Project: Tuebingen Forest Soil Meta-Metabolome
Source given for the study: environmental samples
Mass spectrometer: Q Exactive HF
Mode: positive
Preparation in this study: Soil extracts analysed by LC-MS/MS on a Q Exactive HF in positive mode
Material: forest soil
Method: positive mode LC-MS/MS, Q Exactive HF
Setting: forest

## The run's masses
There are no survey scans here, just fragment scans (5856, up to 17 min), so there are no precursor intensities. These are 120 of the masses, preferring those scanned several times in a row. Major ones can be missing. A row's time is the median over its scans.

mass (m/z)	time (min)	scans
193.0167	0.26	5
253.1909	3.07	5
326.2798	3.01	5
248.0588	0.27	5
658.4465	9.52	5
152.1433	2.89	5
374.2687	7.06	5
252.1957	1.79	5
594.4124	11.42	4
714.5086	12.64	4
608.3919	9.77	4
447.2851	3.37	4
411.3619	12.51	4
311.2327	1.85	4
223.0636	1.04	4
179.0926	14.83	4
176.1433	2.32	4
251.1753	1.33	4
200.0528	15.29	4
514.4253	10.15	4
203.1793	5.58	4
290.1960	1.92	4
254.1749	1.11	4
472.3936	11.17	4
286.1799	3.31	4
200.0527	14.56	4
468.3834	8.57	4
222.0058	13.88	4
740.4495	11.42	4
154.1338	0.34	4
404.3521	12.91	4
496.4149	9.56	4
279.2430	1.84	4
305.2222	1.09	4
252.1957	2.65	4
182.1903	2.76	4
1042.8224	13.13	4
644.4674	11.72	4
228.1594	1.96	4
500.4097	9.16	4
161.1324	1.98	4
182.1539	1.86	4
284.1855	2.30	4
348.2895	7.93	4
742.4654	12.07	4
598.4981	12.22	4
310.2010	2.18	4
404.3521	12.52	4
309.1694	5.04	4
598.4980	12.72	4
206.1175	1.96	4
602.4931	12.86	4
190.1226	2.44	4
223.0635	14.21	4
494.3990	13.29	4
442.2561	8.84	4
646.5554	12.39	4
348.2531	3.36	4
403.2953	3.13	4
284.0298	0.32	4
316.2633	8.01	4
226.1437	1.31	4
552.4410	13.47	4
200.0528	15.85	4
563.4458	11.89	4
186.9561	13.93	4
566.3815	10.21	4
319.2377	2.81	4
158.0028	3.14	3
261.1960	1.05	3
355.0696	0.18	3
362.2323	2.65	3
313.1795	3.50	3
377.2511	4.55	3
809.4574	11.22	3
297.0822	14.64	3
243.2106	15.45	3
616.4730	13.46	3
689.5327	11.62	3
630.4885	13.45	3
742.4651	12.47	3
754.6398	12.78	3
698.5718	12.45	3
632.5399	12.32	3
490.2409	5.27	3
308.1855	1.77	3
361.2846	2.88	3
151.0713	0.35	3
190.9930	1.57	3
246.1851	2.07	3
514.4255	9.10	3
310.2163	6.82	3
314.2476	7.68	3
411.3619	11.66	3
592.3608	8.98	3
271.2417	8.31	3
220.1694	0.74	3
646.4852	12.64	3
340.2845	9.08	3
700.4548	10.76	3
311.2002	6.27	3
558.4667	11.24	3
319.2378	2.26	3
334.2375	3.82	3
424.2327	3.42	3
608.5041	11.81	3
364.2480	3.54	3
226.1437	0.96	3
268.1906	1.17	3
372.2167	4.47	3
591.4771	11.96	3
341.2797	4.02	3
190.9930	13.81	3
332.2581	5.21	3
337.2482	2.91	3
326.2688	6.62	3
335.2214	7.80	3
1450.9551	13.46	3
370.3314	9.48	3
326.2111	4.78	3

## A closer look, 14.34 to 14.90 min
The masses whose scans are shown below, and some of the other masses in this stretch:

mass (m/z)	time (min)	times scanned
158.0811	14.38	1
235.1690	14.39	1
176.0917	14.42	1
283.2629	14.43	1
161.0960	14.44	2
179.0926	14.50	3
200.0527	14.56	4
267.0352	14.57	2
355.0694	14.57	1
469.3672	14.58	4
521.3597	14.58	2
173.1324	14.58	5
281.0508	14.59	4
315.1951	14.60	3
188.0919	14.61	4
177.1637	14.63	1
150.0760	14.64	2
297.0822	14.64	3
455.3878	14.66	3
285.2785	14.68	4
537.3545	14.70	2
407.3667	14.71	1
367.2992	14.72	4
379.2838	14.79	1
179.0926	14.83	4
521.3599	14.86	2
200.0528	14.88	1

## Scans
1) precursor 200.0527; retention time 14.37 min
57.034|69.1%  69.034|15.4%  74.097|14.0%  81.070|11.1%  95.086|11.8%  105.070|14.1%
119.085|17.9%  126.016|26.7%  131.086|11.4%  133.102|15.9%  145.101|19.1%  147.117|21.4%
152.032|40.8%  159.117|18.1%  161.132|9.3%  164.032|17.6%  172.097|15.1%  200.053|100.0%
Neutral losses: 2 H2O to 164.032. By mass alone: 69.034 C4H5O+. Formula: undetermined. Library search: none.

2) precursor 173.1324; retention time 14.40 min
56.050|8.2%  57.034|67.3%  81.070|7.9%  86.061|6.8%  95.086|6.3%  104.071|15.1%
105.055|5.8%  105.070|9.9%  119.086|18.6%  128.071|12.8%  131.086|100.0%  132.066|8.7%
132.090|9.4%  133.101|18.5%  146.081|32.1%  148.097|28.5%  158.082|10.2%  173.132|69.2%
The ion is C13H17+. Possibly formed in the source.

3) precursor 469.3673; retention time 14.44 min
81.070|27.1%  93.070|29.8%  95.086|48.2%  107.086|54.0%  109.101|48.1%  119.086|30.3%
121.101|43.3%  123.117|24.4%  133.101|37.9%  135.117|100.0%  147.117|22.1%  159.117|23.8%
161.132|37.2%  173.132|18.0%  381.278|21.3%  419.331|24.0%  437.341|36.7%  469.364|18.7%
The ion is C31H49O3+.
Peak assignments: 469.364: precursor; 437.341: C30H45O2+ loss of CH4O; 419.331: C30H43O+; 119.086: C9H11+; 109.101: C8H13+; 107.086: C8H11+; 95.086: C7H11+; 93.070: C7H9+; 81.070: C6H9+

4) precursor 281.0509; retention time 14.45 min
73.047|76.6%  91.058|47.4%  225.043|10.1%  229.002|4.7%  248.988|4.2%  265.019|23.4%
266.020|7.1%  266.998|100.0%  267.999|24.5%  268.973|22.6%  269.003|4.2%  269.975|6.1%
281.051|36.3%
Reads as siloxane background ion.

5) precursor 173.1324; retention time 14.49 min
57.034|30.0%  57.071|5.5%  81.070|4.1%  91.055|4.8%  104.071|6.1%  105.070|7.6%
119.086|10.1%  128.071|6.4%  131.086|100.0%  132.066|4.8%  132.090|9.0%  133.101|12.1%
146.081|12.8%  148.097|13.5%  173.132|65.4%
The ion is C13H17+. Possibly formed in the source.
Peak assignments: 119.086: C9H11+ loss of C4H6; 105.070: C8H9+ loss of C5H8; 91.055: C7H7+ loss of C6H10; 81.070: C6H9+ loss of C7H8; 57.071: C4H9+

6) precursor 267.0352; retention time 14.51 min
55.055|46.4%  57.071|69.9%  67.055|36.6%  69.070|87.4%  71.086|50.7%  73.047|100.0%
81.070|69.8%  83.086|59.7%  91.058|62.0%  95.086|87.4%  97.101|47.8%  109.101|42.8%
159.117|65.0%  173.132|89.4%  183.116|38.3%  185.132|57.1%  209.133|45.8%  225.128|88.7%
Formula: undetermined. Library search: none.

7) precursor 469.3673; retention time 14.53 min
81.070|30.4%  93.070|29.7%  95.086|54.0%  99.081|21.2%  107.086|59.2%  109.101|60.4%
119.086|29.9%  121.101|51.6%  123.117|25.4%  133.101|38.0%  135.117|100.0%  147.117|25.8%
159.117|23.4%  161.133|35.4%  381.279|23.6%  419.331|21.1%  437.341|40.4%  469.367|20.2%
The ion is C31H49O3+.
Peak assignments: 469.367: precursor; 437.341: C30H45O2+ loss of CH4O; 419.331: C30H43O+; 381.279: C26H37O2+ loss of C5H12O; 119.086: C9H11+; 109.101: C8H13+; 107.086: C8H11+; 99.081: C6H11O+; 95.086: C7H11+; 93.070: C7H9+; 81.070: C6H9+

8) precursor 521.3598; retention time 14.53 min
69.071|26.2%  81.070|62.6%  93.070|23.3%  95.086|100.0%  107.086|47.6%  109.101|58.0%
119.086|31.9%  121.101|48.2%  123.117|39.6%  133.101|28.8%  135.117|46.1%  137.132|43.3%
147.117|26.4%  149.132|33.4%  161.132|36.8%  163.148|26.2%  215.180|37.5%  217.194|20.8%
Candidate ion formulas, none certain: C27H54O7P+ 0.56. If right, neutral C27H53O7P, [M+H]+. Assuming C27H54O7P+: fragment formulas: 217.194 C16H25+, 215.180 C16H23+, 163.148 C12H19+, 137.132 C10H17+, 119.086 C9H11+, 109.101 C8H13+, 107.086 C8H11+, 95.086 C7H11+, 93.070 C7H9+, 81.070 C6H9+, 69.071 C5H9+. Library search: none.

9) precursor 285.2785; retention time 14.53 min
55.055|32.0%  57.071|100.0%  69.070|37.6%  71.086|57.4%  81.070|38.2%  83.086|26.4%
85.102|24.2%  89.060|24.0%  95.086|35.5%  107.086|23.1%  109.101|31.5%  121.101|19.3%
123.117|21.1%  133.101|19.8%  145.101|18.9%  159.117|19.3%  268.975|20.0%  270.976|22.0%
C18H37O2+; most likely C18H36O2 as [M+H]+. No structure assigned.
Peak assignments: 109.101: C8H13+; 107.086: C8H11+; 95.086: C7H11+; 85.102: C6H13+; 83.086: C6H11+; 81.070: C6H9+; 71.086: C5H11+; 69.070: C5H9+; 57.071: C4H9+; 55.055: C4H7+

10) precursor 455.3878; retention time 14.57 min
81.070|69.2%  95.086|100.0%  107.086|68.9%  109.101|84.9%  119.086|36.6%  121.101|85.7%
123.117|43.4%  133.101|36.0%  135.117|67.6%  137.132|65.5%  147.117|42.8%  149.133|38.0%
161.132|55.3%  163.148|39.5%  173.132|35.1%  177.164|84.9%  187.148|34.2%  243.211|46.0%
The ion is C31H51O2+. Likely class: Prenol lipids.
Peak assignments: 243.211: C18H27+; 187.148: C14H19+; 177.164: C13H21+; 163.148: C12H19+; 137.132: C10H17+; 119.086: C9H11+; 109.101: C8H13+; 107.086: C8H11+; 95.086: C7H11+; 81.070: C6H9+

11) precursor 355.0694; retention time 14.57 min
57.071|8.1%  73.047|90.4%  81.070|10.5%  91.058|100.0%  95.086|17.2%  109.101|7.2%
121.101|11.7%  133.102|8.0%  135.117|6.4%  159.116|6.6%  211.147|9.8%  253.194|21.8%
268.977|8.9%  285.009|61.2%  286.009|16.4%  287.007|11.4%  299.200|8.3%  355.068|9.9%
Reads as siloxane background ion.

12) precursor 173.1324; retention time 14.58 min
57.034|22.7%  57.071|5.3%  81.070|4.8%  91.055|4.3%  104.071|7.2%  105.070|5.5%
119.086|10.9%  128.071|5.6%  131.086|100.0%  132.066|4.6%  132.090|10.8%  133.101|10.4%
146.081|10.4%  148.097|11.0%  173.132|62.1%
The ion is C13H17+.
Peak assignments: 119.086: C9H11+ loss of C4H6; 105.070: C8H9+ loss of C5H8; 91.055: C7H7+ loss of C6H10; 81.070: C6H9+ loss of C7H8; 57.071: C4H9+
Possible structures for C13H18O [M+H-H2O]+ (probability): 4-(4-propan-2-ylphenyl)but-3-en-2-ol, CC(O)C=Cc1ccc(C(C)C)cc1 (0.09); 2-methyl-3-(4-propan-2-ylphenyl)prop-2-en-1-ol, CC(=Cc1ccc(C(C)C)cc1)CO (0.05); other (0.86)

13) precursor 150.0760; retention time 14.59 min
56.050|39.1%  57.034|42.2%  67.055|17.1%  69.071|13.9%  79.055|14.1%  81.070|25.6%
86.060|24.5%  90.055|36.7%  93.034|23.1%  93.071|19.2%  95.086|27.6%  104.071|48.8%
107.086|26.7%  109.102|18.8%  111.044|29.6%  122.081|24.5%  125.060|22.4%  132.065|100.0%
C5H12NO4+; most likely C5H11NO4 as [M+H]+. No structure assigned.
Peak assignments: 132.065: C5H10NO3+ loss of H2O; 122.081: C4H12NO3+ loss of CO; 104.071: C4H10NO2+ loss of CH2O2; 90.055: C3H8NO2+ loss of C2H4O2; 86.060: C4H8NO+ loss of CH2O2 + H2O; 57.034: C3H5O+ loss of C2H7NO3; 56.050: C3H6N+ loss of C2H6O4

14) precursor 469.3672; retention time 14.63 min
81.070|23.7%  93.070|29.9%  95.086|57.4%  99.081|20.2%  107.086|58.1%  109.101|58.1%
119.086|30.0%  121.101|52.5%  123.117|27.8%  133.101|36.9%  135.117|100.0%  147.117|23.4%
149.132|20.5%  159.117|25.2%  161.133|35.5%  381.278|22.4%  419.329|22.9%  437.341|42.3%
The ion is C31H49O3+.
Peak assignments: 437.341: C30H45O2+ loss of CH4O; 381.278: C26H37O2+ loss of C5H12O; 119.086: C9H11+; 109.101: C8H13+; 107.086: C8H11+; 99.081: C6H11O+; 95.086: C7H11+; 93.070: C7H9+; 81.070: C6H9+

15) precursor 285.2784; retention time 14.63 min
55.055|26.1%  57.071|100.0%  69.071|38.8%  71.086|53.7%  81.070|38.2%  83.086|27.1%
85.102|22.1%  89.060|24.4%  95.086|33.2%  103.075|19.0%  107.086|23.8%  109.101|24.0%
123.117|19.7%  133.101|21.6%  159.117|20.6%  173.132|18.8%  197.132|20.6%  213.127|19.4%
C18H37O2+; most likely C18H36O2 as [M+H]+. No structure assigned.
Peak assignments: 109.101: C8H13+; 107.086: C8H11+; 103.075: C5H11O2+; 95.086: C7H11+; 85.102: C6H13+; 83.086: C6H11+; 81.070: C6H9+; 71.086: C5H11+; 69.071: C5H9+; 57.071: C4H9+; 55.055: C4H7+

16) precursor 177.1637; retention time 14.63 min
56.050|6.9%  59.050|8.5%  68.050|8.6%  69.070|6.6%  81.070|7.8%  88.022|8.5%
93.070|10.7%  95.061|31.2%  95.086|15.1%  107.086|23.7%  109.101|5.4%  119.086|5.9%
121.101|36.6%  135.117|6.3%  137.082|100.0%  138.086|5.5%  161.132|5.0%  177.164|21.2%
Best ion formula, uncertain: C13H21+. Much of the strong signal is not assigned to this ion.

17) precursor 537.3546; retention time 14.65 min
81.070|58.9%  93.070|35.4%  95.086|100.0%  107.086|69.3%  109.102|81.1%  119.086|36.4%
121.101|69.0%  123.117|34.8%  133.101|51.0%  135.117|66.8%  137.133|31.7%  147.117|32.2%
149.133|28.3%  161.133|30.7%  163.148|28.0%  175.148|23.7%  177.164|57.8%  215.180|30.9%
The ion is C32H50NaO5+. This ion alone may not settle the call.
Peak assignments: 215.180: C16H23+; 177.164: C13H21+; 175.148: C13H19+; 163.148: C12H19+; 137.133: C10H17+; 119.086: C9H11+; 109.102: C8H13+; 107.086: C8H11+; 95.086: C7H11+; 93.070: C7H9+; 81.070: C6H9+

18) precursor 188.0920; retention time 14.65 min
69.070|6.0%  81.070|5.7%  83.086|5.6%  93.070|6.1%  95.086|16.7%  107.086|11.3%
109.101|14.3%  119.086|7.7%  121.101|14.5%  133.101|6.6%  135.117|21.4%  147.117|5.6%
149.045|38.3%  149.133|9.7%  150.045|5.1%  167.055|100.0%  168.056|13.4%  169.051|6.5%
Reads as siloxane background ion.

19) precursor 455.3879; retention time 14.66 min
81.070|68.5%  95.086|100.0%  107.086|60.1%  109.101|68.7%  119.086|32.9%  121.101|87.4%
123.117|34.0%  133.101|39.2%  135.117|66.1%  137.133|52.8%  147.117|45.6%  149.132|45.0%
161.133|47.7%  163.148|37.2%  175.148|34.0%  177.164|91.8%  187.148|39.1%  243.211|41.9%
The ion is C31H51O2+. Likely class: Prenol lipids.
Peak assignments: 243.211: C18H27+; 187.148: C14H19+; 177.164: C13H21+; 175.148: C13H19+; 163.148: C12H19+; 137.133: C10H17+; 119.086: C9H11+; 109.101: C8H13+; 107.086: C8H11+; 95.086: C7H11+; 81.070: C6H9+

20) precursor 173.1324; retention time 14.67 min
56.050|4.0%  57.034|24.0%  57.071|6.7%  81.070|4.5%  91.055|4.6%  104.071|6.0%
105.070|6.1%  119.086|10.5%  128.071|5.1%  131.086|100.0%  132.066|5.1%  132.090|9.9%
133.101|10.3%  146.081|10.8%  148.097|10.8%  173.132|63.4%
The ion is C13H17+.
Peak assignments: 119.086: C9H11+ loss of C4H6; 105.070: C8H9+ loss of C5H8; 91.055: C7H7+ loss of C6H10; 81.070: C6H9+ loss of C7H8; 57.071: C4H9+
Possible structures for C13H18O [M+H-H2O]+ (probability): 4-(4-propan-2-ylphenyl)but-3-en-2-ol, CC(O)C=Cc1ccc(C(C)C)cc1 (0.09); 2-methyl-3-(4-propan-2-ylphenyl)prop-2-en-1-ol, CC(=Cc1ccc(C(C)C)cc1)CO (0.05); other (0.86)

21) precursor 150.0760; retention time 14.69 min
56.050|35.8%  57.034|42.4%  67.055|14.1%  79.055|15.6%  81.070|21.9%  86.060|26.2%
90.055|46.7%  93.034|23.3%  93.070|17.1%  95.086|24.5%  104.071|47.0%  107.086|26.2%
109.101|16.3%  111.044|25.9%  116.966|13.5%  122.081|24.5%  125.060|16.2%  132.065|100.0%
The ion is C5H12NO4+.
Peak assignments: 132.065: C5H10NO3+ loss of H2O; 122.081: C4H12NO3+ loss of CO; 104.071: C4H10NO2+ loss of CH2O2; 90.055: C3H8NO2+ loss of C2H4O2; 86.060: C4H8NO+ loss of CH2O2 + H2O; 57.034: C3H5O+ loss of C2H7NO3; 56.050: C3H6N+ loss of C2H6O4

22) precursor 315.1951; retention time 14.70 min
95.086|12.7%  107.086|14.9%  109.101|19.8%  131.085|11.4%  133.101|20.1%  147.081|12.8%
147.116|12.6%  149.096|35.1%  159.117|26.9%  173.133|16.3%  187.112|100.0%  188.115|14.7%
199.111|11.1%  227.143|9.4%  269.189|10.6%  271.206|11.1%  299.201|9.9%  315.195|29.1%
The ion is C20H27O3+. Likely class: Prenol lipids.
Peak assignments: 315.195: precursor; 271.206: C19H27O+ loss of CO2; 269.189: C19H25O+ loss of CH2O2; 227.143: C16H19O+ loss of C4H8O2; 199.111: C14H15O+; 187.112: C13H15O+; 149.096: C10H13O+; 147.081: C10H11O+; 109.101: C8H13+; 107.086: C8H11+; 95.086: C7H11+

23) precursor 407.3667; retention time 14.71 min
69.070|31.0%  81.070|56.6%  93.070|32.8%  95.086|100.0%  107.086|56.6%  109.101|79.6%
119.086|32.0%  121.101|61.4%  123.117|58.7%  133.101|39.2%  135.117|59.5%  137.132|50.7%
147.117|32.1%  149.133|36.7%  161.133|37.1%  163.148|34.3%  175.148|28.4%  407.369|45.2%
The ion is C30H47+.
Peak assignments: 407.369: precursor; 175.148: C13H19+; 163.148: C12H19+; 137.132: C10H17+; 119.086: C9H11+; 109.101: C8H13+; 107.086: C8H11+; 95.086: C7H11+; 93.070: C7H9+; 81.070: C6H9+; 69.070: C5H9+

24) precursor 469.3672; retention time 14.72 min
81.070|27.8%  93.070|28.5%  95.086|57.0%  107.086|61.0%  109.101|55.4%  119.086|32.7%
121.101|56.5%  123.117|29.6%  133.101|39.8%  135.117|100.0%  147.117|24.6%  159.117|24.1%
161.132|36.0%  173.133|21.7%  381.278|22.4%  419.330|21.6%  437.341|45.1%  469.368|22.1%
C31H49O3+; most likely C31H48O3 as [M+H]+. No structure assigned.
Peak assignments: 469.368: precursor; 437.341: C30H45O2+ loss of CH4O; 419.330: C30H43O+; 381.278: C26H37O2+ loss of C5H12O; 119.086: C9H11+; 109.101: C8H13+; 107.086: C8H11+; 95.086: C7H11+; 93.070: C7H9+; 81.070: C6H9+

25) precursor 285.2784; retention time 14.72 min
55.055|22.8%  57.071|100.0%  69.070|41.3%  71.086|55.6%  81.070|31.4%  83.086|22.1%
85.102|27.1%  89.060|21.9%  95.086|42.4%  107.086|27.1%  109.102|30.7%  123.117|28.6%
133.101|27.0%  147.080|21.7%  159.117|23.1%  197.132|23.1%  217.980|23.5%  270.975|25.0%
C18H37O2+; most likely C18H36O2 as [M+H]+. No structure assigned.
Peak assignments: 109.102: C8H13+; 107.086: C8H11+; 95.086: C7H11+; 85.102: C6H13+; 83.086: C6H11+; 81.070: C6H9+; 71.086: C5H11+; 69.070: C5H9+; 57.071: C4H9+; 55.055: C4H7+

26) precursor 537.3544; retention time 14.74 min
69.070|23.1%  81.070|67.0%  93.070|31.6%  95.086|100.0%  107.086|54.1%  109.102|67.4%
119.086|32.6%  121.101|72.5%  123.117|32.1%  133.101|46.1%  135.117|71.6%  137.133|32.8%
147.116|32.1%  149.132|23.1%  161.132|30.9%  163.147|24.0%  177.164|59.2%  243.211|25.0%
Best ion formula, uncertain: C32H50NaO5+. This ion alone may not settle the call.
Peak assignments: 243.211: C18H27+; 177.164: C13H21+; 137.133: C10H17+; 119.086: C9H11+; 109.102: C8H13+; 107.086: C8H11+; 95.086: C7H11+; 93.070: C7H9+; 81.070: C6H9+; 69.070: C5H9+

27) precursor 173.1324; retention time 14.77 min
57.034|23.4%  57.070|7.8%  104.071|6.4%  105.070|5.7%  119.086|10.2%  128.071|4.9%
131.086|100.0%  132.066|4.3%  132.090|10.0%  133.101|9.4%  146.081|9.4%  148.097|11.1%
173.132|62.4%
The ion is C13H17+.
Peak assignments: 119.086: C9H11+ loss of C4H6; 105.070: C8H9+ loss of C5H8; 57.070: C4H9+
Possible structures for C13H18O [M+H-H2O]+ (probability): 4-(4-propan-2-ylphenyl)but-3-en-2-ol, CC(O)C=Cc1ccc(C(C)C)cc1 (0.09); 2-methyl-3-(4-propan-2-ylphenyl)prop-2-en-1-ol, CC(=Cc1ccc(C(C)C)cc1)CO (0.05); other (0.86)

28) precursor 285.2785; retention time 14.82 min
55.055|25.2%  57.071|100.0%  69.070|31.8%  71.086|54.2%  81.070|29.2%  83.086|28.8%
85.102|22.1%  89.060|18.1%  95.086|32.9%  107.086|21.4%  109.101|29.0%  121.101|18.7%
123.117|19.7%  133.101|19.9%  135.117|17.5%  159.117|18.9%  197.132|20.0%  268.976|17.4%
C18H37O2+; most likely C18H36O2 as [M+H]+. No structure assigned.
Peak assignments: 109.101: C8H13+; 107.086: C8H11+; 95.086: C7H11+; 85.102: C6H13+; 83.086: C6H11+; 81.070: C6H9+; 71.086: C5H11+; 69.070: C5H9+; 57.071: C4H9+; 55.055: C4H7+

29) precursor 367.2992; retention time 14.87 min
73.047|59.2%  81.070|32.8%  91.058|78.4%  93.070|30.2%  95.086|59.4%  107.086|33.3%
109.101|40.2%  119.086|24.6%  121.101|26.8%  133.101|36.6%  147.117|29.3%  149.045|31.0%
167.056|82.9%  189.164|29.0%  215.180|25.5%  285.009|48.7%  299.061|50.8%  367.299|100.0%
Best ion formula, uncertain: C26H39O+. The call may need more than this one scan.
Peak assignments: 367.299: precursor; 215.180: C16H23+; 189.164: C14H21+; 119.086: C9H11+; 109.101: C8H13+; 107.086: C8H11+; 95.086: C7H11+; 93.070: C7H9+; 81.070: C6H9+

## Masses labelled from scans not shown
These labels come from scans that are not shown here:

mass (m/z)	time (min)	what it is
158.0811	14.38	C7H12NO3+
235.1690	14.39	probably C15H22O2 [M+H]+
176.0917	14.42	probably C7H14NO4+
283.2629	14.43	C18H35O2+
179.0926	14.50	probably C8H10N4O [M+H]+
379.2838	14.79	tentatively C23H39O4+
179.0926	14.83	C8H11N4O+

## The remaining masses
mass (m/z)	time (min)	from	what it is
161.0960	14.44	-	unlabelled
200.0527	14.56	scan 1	unlabelled
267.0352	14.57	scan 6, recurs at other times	unlabelled (perhaps background, or a peak's tail)
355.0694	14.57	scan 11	probably a siloxane background ion
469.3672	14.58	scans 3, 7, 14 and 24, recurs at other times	probably C31H48O3 [M+H]+ (perhaps background, or a peak's tail)
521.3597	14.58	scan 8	unlabelled
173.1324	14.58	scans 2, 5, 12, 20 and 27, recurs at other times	probably C13H17+ (perhaps background, or a peak's tail)
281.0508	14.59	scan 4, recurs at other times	probably a siloxane background ion (perhaps background, or a peak's tail)
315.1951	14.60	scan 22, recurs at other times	C20H27O3+ (perhaps background, or a peak's tail)
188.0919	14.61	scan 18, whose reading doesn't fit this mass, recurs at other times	unlabelled (perhaps background, or a peak's tail)
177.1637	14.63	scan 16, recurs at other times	tentatively C13H21+ (the spectrum may be mixed) (perhaps background, or a peak's tail)
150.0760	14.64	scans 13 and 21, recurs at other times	probably C5H11NO4 [M+H]+ (perhaps background, or a peak's tail)
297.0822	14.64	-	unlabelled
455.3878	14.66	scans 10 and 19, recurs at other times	C31H51O2+ (perhaps background, or a peak's tail)
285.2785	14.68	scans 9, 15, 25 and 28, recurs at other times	probably C18H36O2 [M+H]+ (perhaps background, or a peak's tail)
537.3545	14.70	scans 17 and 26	probably C32H50NaO5+
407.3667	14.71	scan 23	C30H47+
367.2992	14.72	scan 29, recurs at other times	tentatively C26H39O+ (perhaps background, or a peak's tail)
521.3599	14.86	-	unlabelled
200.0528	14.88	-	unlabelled